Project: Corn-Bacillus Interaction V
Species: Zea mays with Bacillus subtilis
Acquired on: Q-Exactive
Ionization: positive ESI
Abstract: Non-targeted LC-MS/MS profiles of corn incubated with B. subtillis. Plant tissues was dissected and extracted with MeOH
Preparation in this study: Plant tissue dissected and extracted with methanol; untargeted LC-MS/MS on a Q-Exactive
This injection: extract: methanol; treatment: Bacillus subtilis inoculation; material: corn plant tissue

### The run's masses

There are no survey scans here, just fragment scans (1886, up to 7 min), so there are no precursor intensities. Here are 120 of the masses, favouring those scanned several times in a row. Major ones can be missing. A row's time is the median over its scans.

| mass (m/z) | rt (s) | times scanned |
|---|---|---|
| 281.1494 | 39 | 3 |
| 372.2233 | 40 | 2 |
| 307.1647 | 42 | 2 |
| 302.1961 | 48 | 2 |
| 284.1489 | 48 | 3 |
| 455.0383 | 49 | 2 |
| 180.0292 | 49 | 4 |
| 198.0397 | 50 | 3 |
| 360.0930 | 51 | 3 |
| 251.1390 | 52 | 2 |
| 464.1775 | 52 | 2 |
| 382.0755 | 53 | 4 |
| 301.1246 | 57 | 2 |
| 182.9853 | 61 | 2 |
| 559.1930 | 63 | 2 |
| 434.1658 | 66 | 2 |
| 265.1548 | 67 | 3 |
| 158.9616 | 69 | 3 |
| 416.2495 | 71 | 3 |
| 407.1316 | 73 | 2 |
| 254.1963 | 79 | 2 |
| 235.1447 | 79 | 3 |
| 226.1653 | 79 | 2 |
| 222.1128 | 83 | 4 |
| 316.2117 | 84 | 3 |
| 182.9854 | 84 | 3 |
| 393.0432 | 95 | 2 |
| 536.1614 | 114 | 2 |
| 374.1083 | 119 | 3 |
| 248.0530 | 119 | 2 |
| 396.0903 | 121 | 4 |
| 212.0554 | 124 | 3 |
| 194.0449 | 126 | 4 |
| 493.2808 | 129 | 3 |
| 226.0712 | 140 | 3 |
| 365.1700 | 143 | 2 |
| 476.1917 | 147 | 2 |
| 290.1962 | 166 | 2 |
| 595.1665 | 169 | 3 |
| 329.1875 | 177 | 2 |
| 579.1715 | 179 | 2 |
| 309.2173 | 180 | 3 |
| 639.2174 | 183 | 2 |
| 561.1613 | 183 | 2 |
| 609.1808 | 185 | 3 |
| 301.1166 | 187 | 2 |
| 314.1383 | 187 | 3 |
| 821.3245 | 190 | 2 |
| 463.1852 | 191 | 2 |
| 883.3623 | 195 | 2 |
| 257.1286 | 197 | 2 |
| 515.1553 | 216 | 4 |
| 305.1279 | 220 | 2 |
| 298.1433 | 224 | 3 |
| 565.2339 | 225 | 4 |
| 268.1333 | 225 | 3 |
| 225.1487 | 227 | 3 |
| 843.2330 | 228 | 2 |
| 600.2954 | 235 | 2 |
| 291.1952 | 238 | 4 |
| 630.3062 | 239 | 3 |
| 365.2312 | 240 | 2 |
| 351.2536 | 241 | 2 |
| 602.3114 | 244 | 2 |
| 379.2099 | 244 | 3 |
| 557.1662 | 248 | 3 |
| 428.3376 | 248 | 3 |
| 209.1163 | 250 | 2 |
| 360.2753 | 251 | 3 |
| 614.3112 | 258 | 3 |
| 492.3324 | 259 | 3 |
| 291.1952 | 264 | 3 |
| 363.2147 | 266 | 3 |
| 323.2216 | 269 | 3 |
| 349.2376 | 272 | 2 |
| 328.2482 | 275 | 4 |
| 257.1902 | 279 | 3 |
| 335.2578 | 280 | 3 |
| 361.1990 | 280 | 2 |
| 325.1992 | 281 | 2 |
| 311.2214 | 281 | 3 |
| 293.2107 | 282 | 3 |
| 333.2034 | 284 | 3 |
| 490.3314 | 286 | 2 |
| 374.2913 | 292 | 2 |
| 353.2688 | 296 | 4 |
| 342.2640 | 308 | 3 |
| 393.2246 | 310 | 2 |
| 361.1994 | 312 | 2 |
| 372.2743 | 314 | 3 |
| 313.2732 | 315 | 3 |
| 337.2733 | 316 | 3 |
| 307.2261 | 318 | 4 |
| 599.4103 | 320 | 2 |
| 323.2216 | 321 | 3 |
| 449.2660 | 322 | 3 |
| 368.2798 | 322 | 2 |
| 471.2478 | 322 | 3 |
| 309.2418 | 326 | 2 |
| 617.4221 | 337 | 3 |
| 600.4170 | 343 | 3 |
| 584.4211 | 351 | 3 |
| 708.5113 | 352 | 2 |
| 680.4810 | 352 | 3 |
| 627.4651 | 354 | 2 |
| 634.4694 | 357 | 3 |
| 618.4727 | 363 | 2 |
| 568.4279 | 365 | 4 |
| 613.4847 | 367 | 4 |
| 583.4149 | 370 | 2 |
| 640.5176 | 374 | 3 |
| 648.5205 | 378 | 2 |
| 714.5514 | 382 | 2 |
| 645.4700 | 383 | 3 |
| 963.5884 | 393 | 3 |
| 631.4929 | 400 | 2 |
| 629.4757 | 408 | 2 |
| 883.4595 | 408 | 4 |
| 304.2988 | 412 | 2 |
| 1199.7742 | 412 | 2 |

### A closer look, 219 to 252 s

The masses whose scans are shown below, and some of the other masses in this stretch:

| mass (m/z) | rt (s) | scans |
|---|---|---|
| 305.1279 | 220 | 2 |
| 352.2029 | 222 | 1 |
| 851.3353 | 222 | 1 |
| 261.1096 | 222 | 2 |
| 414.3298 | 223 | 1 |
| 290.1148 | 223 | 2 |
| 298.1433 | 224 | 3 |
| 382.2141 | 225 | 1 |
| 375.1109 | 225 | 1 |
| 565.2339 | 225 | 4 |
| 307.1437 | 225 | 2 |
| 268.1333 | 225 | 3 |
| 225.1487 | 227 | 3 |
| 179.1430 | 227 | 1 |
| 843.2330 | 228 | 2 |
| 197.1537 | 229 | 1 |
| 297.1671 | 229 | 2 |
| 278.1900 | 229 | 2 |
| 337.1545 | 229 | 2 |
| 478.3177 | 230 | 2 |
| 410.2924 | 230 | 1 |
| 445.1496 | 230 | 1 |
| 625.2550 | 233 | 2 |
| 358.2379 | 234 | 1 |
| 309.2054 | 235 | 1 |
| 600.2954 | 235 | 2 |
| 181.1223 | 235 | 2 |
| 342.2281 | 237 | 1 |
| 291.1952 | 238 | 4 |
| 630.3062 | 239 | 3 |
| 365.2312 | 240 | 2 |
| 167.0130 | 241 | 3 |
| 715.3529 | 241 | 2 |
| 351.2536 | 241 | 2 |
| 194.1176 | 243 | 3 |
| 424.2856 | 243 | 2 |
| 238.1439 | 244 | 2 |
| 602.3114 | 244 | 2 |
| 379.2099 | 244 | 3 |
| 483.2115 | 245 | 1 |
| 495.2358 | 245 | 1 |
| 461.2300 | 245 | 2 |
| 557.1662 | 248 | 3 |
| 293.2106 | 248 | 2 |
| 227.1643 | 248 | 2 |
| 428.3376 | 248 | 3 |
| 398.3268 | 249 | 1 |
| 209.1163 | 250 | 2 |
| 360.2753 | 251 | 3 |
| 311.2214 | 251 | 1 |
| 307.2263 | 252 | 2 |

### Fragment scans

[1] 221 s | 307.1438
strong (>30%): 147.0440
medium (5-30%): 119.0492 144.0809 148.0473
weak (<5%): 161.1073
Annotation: [M+H]+ of C19H18N2O2; best candidate, uncertain: O=C(C=Cc1ccc(O)cc1)NCCc1c[nH]c2ccccc12.
Assigned peaks:
- m/z 147.0440 C9H7O2+
- m/z 144.0809 C10H10N+
- m/z 119.0492 C8H7O+
Structure candidates for C19H18N2O2 [M+H]+, most likely first:
- O=C(C=Cc1ccc(O)cc1)NCCc1c[nH]c2ccccc12 (0.57)
- O=C(C=Cc1ccc(O)cc1)NCCc1cc2ccccc2[nH]1 (0.03)
- other (0.40)

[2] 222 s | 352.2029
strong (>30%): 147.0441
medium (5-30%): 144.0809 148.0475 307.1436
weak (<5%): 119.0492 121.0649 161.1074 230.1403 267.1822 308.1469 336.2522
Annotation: Ion formula probably C21H26N3O2+.
Assigned peaks:
- m/z 307.1436 C19H19N2O2+
- m/z 161.1074 C10H13N2+
- m/z 147.0441 C9H7O2+
- m/z 144.0809 C10H10N+

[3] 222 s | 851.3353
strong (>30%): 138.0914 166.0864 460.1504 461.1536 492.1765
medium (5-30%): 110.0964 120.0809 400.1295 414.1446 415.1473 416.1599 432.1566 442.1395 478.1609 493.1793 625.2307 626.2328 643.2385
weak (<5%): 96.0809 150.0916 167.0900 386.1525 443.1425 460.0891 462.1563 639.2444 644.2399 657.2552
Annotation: Small ions: 138.0914 C8H12NO+, 120.0809 C8H10N+, 110.0964 C7H12N+. No formula scored well. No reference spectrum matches.

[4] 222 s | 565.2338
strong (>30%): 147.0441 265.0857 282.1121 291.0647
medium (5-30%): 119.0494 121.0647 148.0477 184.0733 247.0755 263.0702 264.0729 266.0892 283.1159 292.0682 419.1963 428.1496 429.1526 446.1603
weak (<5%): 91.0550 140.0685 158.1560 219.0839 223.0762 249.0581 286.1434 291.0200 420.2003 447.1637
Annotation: [M+H]+ of C34H32N2O6; best candidate, uncertain: O=C(C=Cc1ccc2c(c1)C(C(=O)NCCc1ccc(O)cc1)C(c1ccc(O)cc1)O2)NCCc1ccc(O)cc1.
Assigned peaks:
- m/z 446.1603 C26H24NO6+
- m/z 428.1496 C26H22NO5+
- m/z 419.1963 C25H27N2O4+
- m/z 291.0647 C18H11O4+
- m/z 282.1121 C17H16NO3+
- m/z 265.0857 C17H13O3+
- m/z 263.0702 C17H11O3+
- m/z 247.0755 C17H11O2+
- m/z 223.0762 C15H11O2+
- m/z 147.0441 C9H7O2+
- m/z 121.0647 C8H9O+
- m/z 119.0494 C8H7O+
Structure candidates for C34H32N2O6 [M+H]+, most likely first:
- O=C(C=Cc1ccc2c(c1)C(C(=O)NCCc1ccc(O)cc1)C(c1ccc(O)cc1)O2)NCCc1ccc(O)cc1 (0.60)
- other (0.40)

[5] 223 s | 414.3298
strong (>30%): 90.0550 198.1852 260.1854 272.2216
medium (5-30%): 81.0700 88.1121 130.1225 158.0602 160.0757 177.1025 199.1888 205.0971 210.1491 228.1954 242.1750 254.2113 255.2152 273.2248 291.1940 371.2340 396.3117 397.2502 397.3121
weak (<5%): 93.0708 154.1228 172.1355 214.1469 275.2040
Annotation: Small ions: 90.0550 C3H8NO2+, 88.1121 C5H14N+, 81.0700 C6H9+. No formula scored well. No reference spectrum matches.

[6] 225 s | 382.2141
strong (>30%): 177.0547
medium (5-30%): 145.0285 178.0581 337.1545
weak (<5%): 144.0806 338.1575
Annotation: Likely formula C22H24N2O3 ([M+NH4]+, ion C22H28N3O3+).
Assigned peaks:
- m/z 337.1545 C20H21N2O3+
- m/z 177.0547 C10H9O3+
- m/z 145.0285 C9H5O2+
Structure candidates for C22H24N2O3 [M+NH4]+, most likely first:
- COc1cc(C=CC(=O)NCCCCc2c[nH]c3ccccc23)ccc1O (in silico) (0.07)
- CCOc1ccc(C=CC(=O)NCCc2c[nH]c3ccccc23)cc1OC (0.05)
- other (0.88)

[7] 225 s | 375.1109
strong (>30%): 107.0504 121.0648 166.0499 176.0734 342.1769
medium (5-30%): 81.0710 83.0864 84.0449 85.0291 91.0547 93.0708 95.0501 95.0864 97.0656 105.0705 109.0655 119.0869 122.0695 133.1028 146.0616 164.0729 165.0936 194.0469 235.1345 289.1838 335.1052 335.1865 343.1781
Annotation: [M+K]+ of C20H20N2O3; best candidate, uncertain: COc1cc(C=CC(=O)NCCc2c[nH]c3ccccc23)ccc1O. Another ion of the same compound would help confirm this.
Assigned peaks:
- m/z 335.1052 C19H20KO3+
- m/z 235.1345 C17H17N+•
- m/z 166.0499 C8H8NO3+
- m/z 121.0648 C8H9O+
- m/z 109.0655 C7H9O+
- m/z 105.0705 C8H9+
- m/z 97.0656 C6H9O+
- m/z 95.0864 C7H11+
- m/z 95.0501 C6H7O+
- m/z 93.0708 C7H9+
- m/z 91.0547 C7H7+
- m/z 85.0291 C4H5O2+
- m/z 84.0449 C4H6NO+
- m/z 83.0864 C6H11+

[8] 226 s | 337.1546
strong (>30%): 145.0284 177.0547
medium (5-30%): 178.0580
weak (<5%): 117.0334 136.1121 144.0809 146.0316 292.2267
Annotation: Appears at about the same time as scan 7, and the two masses fit one molecule, C20H20N2O3, as [M+K]+ there and [M+H]+ here. Likely COc1cc(C=CC(=O)NCCc2c[nH]c3ccccc23)ccc1O (C20H20N2O3, [M+H]+).
Assigned peaks:
- m/z 177.0547 C10H9O3+ feruloyl acylium
- m/z 145.0284 C9H5O2+
- m/z 144.0809 C10H10N+ (piece *CCc1c[nH]c2ccccc12)
Structure candidates for C20H20N2O3 [M+H]+, most likely first:
- COc1cc(C=CC(=O)NCCc2c[nH]c3ccccc23)ccc1O (0.76)
- other (0.24)

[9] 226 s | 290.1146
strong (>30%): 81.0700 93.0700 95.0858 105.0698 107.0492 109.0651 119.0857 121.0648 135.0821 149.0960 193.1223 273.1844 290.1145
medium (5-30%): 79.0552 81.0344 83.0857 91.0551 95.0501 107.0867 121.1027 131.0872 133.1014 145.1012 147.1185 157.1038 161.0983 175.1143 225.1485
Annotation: Likely formula C17H17NO2 ([M+Na]+, ion C17H17NNaO2+). Another ion of the same compound would help confirm this.
Assigned peaks:
- m/z 290.1145 C17H17NNaO2+ precursor
- m/z 149.0960 C10H13O+
- m/z 145.1012 C11H13+
- m/z 133.1014 C10H13+
- m/z 121.0648 C8H9O+
- m/z 119.0857 C9H11+
- m/z 109.0651 C7H9O+
- m/z 107.0492 C7H7O+
- m/z 105.0698 C8H9+
- m/z 95.0858 C7H11+
- m/z 95.0501 C6H7O+
- m/z 93.0700 C7H9+
- m/z 91.0551 C7H7+
- m/z 83.0857 C6H11+
- m/z 81.0700 C6H9+
- m/z 81.0344 C5H5O+
- m/z 79.0552 C6H7+

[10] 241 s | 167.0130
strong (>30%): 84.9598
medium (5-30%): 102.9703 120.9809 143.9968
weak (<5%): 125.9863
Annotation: Likely inorganic or metal-containing ion.

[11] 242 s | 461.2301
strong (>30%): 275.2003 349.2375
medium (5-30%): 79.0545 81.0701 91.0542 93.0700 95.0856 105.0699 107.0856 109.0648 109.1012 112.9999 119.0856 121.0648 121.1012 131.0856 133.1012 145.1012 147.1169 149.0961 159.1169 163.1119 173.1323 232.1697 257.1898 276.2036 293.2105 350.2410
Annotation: Small ions: 173.1323 C13H17+, 163.1119 C11H15O+, 159.1169 C12H15+, 149.0961 C10H13O+, 147.1169 C11H15+, 145.1012 C11H13+, 133.1012 C10H13+, 131.0856 C10H11+, 121.0648 C8H9O+, 119.0856 C9H11+, 109.1012 C8H13+, 109.0648 C7H9O+, 107.0856 C8H11+, 105.0699 C8H9+, 95.0856 C7H11+, 93.0700 C7H9+, 91.0542 C7H7+, 81.0701 C6H9+, 79.0545 C6H7+. No formula scored well. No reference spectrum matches.

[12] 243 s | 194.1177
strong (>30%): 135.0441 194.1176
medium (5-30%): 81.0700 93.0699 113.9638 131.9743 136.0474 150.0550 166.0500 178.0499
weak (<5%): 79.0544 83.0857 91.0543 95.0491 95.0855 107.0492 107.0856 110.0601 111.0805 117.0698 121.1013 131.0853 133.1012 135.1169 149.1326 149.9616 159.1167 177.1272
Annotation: Likely formula C11H15NO2 ([M+H]+, ion C11H16NO2+).
Assigned peaks:
- m/z 194.1176 C11H16NO2+ precursor
- m/z 150.0550 C8H8NO2+
- m/z 135.1169 C10H15+
- m/z 135.0441 C8H7O2+
- m/z 133.1012 C10H13+
- m/z 110.0601 C6H8NO+
- m/z 107.0856 C8H11+
- m/z 107.0492 C7H7O+
- m/z 95.0855 C7H11+
- m/z 95.0491 C6H7O+
- m/z 93.0699 C7H9+
- m/z 91.0543 C7H7+
- m/z 81.0700 C6H9+
- m/z 79.0544 C6H7+

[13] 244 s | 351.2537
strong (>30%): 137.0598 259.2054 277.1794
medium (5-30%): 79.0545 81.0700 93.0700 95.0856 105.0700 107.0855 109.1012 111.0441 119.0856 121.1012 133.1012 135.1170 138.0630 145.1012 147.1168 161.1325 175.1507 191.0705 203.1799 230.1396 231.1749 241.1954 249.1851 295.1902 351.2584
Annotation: Tentatively the lipid MG 18:4 (C21H34O4, [M+H]+).
Assigned peaks:
- m/z 295.1902 C17H27O4+
- m/z 277.1794 C17H25O3+
- m/z 259.2054 C18H27O+
- m/z 249.1851 C16H25O2+
- m/z 241.1954 C18H25+
- m/z 231.1749 C16H23O+
- m/z 203.1799 C15H23+
- m/z 191.0705 C11H11O3+
- m/z 161.1325 C12H17+
- m/z 147.1168 C11H15+
- m/z 145.1012 C11H13+
- m/z 137.0598 C8H9O2+
- m/z 135.1170 C10H15+
- m/z 133.1012 C10H13+
- m/z 119.0856 C9H11+
- m/z 111.0441 C6H7O2+
- m/z 109.1012 C8H13+
- m/z 107.0855 C8H11+
- m/z 105.0700 C8H9+
- m/z 95.0856 C7H11+
- m/z 93.0700 C7H9+
- m/z 81.0700 C6H9+
- m/z 79.0545 C6H7+

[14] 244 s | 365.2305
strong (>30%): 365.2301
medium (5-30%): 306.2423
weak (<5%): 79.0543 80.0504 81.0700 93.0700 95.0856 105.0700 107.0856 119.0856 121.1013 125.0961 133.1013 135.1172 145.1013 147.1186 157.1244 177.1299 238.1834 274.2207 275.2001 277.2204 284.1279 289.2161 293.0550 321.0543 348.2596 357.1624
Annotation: Ion formula probably C21H33O5+. A better scan would help confirm this.
Assigned peaks:
- m/z 365.2301 C21H33O5+ precursor
- m/z 289.2161 C19H29O2+
- m/z 275.2001 C18H27O2+
- m/z 145.1013 C11H13+
- m/z 135.1172 C10H15+
- m/z 133.1013 C10H13+
- m/z 125.0961 C8H13O+
- m/z 119.0856 C9H11+
- m/z 107.0856 C8H11+
- m/z 105.0700 C8H9+
- m/z 95.0856 C7H11+
- m/z 93.0700 C7H9+
- m/z 81.0700 C6H9+
- m/z 79.0543 C6H7+

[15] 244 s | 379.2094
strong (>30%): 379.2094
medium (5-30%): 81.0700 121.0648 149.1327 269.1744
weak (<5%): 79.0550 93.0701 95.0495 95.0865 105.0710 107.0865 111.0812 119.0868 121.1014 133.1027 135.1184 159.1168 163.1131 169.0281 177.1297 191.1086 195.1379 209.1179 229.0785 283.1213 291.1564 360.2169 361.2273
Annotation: Ion formula probably C19H32NaO6+. Another ion of the same compound would help confirm this.
Assigned peaks:
- m/z 379.2094 C19H32NaO6+ precursor
- m/z 291.1564 C15H24NaO4+
- m/z 269.1744 C15H25O4+
- m/z 209.1179 C12H17O3+
- m/z 195.1379 C12H19O2+
- m/z 159.1168 C12H15+
- m/z 149.1327 C11H17+
- m/z 121.0648 C8H9O+
- m/z 111.0812 C7H11O+
- m/z 107.0865 C8H11+
- m/z 95.0865 C7H11+
- m/z 95.0495 C6H7O+
- m/z 93.0701 C7H9+
- m/z 81.0700 C6H9+
- m/z 79.0550 C6H7+

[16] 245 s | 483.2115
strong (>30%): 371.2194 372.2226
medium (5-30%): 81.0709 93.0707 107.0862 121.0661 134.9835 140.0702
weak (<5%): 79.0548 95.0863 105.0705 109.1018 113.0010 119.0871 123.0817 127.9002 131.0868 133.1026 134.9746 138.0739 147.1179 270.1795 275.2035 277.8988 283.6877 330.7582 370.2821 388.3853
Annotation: Small ions: 107.0862 C8H11+, 93.0707 C7H9+. No formula scored well. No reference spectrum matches.

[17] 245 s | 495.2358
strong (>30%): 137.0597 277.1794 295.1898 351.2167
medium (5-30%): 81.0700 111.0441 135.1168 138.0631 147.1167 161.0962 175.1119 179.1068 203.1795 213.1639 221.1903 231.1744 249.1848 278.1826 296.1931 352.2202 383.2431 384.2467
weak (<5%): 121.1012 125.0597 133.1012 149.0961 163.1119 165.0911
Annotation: Small ions: 147.1167 C11H15+, 135.1168 C10H15+, 111.0441 C6H7O2+, 81.0700 C6H9+. No formula scored well. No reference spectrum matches.

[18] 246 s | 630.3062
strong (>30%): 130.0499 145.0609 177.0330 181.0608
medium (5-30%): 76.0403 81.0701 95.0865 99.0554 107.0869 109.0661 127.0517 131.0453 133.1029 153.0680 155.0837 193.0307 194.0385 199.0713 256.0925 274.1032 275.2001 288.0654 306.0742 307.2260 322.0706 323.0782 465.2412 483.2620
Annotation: Ion formula probably C29H48N3O10S+.
Assigned peaks:
- m/z 483.2620 C22H43O9S+
- m/z 465.2412 C24H37N2O5S+
- m/z 307.2260 C19H31O3+
- m/z 306.0742 C10H16N3O6S+
- m/z 275.2001 C18H27O2+
- m/z 274.1032 C10H16N3O6+
- m/z 256.0925 C10H14N3O5+
- m/z 199.0713 C8H11N2O4+
- m/z 194.0385 C8H8N3OS+
- m/z 181.0608 C8H9N2O3+
- m/z 145.0609 C5H9N2O3+
- m/z 131.0453 C4H7N2O3+
- m/z 130.0499 C5H8NO3+
- m/z 99.0554 C4H7N2O+
- m/z 95.0865 C7H11+
- m/z 81.0701 C6H9+
- m/z 76.0403 C2H6NO2+

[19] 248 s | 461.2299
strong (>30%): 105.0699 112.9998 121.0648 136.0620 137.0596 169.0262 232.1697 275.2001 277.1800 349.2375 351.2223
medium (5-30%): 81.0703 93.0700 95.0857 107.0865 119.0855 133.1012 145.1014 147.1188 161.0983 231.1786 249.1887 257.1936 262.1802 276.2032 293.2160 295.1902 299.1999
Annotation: Small ions: 145.1014 C11H13+, 133.1012 C10H13+, 119.0855 C9H11+, 105.0699 C8H9+, 95.0857 C7H11+, 93.0700 C7H9+, 81.0703 C6H9+. No formula scored well. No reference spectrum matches.

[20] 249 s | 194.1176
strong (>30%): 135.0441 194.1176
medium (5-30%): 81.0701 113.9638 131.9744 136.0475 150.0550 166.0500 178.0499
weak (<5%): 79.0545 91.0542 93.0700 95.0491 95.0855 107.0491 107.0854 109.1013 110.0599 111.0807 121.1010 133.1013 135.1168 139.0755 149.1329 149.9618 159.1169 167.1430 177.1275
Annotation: Likely formula C11H15NO2 ([M+H]+, ion C11H16NO2+).
Assigned peaks:
- m/z 194.1176 C11H16NO2+ precursor
- m/z 150.0550 C8H8NO2+
- m/z 135.1168 C10H15+
- m/z 135.0441 C8H7O2+
- m/z 109.1013 C8H13+
- m/z 107.0854 C8H11+
- m/z 107.0491 C7H7O+
- m/z 95.0855 C7H11+
- m/z 95.0491 C6H7O+
- m/z 93.0700 C7H9+
- m/z 81.0701 C6H9+
- m/z 79.0545 C6H7+

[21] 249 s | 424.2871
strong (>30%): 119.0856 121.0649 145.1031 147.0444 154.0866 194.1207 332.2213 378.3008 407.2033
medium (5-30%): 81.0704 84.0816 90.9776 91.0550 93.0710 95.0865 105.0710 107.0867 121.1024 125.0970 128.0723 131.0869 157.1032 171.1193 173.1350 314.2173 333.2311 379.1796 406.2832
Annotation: Ion formula probably C27H38NO3+. A better scan would help confirm this.

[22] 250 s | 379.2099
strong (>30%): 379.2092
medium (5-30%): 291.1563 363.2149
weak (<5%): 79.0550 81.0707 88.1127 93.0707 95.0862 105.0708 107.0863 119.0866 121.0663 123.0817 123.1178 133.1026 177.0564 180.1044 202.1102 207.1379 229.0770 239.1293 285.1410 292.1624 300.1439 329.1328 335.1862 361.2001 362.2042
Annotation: Ion formula probably C19H32NaO6+. Another ion of the same compound would help confirm this.

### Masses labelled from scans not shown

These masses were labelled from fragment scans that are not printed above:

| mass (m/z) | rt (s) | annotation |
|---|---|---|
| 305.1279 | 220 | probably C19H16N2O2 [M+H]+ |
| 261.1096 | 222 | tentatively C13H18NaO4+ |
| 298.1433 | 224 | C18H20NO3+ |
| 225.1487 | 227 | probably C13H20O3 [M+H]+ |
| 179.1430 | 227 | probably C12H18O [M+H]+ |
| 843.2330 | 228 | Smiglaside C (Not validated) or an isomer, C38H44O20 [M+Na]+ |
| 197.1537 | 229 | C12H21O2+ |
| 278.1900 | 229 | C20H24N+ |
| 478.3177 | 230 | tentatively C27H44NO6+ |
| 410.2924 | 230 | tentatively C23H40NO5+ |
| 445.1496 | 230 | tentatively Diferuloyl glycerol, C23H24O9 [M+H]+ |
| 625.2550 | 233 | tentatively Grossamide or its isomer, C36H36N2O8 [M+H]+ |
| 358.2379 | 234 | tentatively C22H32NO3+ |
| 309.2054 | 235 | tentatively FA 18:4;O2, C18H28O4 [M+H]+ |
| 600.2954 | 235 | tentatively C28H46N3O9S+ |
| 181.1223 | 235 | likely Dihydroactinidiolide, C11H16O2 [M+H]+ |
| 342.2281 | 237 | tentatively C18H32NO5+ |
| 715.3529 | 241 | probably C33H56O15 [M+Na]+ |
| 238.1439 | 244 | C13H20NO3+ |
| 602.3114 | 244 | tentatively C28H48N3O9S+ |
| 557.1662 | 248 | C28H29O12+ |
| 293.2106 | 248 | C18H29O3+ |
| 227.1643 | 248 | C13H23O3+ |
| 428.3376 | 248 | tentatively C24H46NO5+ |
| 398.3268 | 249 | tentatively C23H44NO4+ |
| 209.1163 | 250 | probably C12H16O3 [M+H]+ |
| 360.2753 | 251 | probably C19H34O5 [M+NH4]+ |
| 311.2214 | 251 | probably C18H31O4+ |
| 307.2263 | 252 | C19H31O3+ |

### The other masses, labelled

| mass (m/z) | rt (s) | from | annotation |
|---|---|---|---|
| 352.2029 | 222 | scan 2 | tentatively C21H26N3O2+ |
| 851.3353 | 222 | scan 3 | no label |
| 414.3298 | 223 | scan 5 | no label |
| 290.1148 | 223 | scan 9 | probably C17H17NO2 [M+Na]+ |
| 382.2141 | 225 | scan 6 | probably C22H24N2O3 [M+NH4]+ |
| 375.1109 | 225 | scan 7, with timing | probably [M+K]+ of the molecule that gives 337.1545 (likely COc1cc(C=CC(=O)NCCc2c[nH]c3ccccc23)ccc1O) |
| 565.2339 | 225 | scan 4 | tentatively O=C(C=Cc1ccc2c(c1)C(C(=O)NCCc1ccc(O)cc1)C(c1ccc(O)cc1)O2)NCCc1ccc(O)cc1, C34H32N2O6 [M+H]+ |
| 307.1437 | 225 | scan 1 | tentatively O=C(C=Cc1ccc(O)cc1)NCCc1c[nH]c2ccccc12, C19H18N2O2 [M+H]+ |
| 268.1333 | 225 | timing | probably [M+H]+ of the molecule that gives 290.1148 (C17H17NO2) |
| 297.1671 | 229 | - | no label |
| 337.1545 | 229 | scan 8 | likely COc1cc(C=CC(=O)NCCc2c[nH]c3ccccc23)ccc1O, C20H20N2O3 [M+H]+ |
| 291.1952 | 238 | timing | probably [M+H-H2O]+ of the molecule that gives 309.2054 (tentatively FA 18:4;O2) |
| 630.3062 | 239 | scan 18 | tentatively C29H48N3O10S+ |
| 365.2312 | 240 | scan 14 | tentatively C21H33O5+ |
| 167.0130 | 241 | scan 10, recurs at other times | probably an inorganic or metal-containing ion (perhaps background, or a peak's tail) |
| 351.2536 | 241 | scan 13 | tentatively MG 18:4, C21H34O4 [M+H]+ |
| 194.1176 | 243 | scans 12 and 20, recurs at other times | probably C11H15NO2 [M+H]+ (perhaps background, or a peak's tail) |
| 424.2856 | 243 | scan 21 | tentatively C27H38NO3+ |
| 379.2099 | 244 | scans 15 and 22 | tentatively C19H32NaO6+ |
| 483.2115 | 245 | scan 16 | no label |
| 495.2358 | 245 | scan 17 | no label |
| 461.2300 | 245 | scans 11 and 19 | no label |

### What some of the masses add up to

- At 223 s, 2 masses probably come from one molecule, C17H17NO2: 290.1148 [M+Na]+ and 268.1333 [M+H]+.
- At 229 s, 2 masses probably come from one molecule, likely COc1cc(C=CC(=O)NCCc2c[nH]c3ccccc23)ccc1O (C20H20N2O3): 337.1545 [M+H]+ and 375.1109 [M+K]+.
- At 235 s, 2 masses probably come from one molecule, tentatively FA 18:4;O2 (C18H28O4): 309.2054 [M+H]+ and 291.1952 [M+H-H2O]+.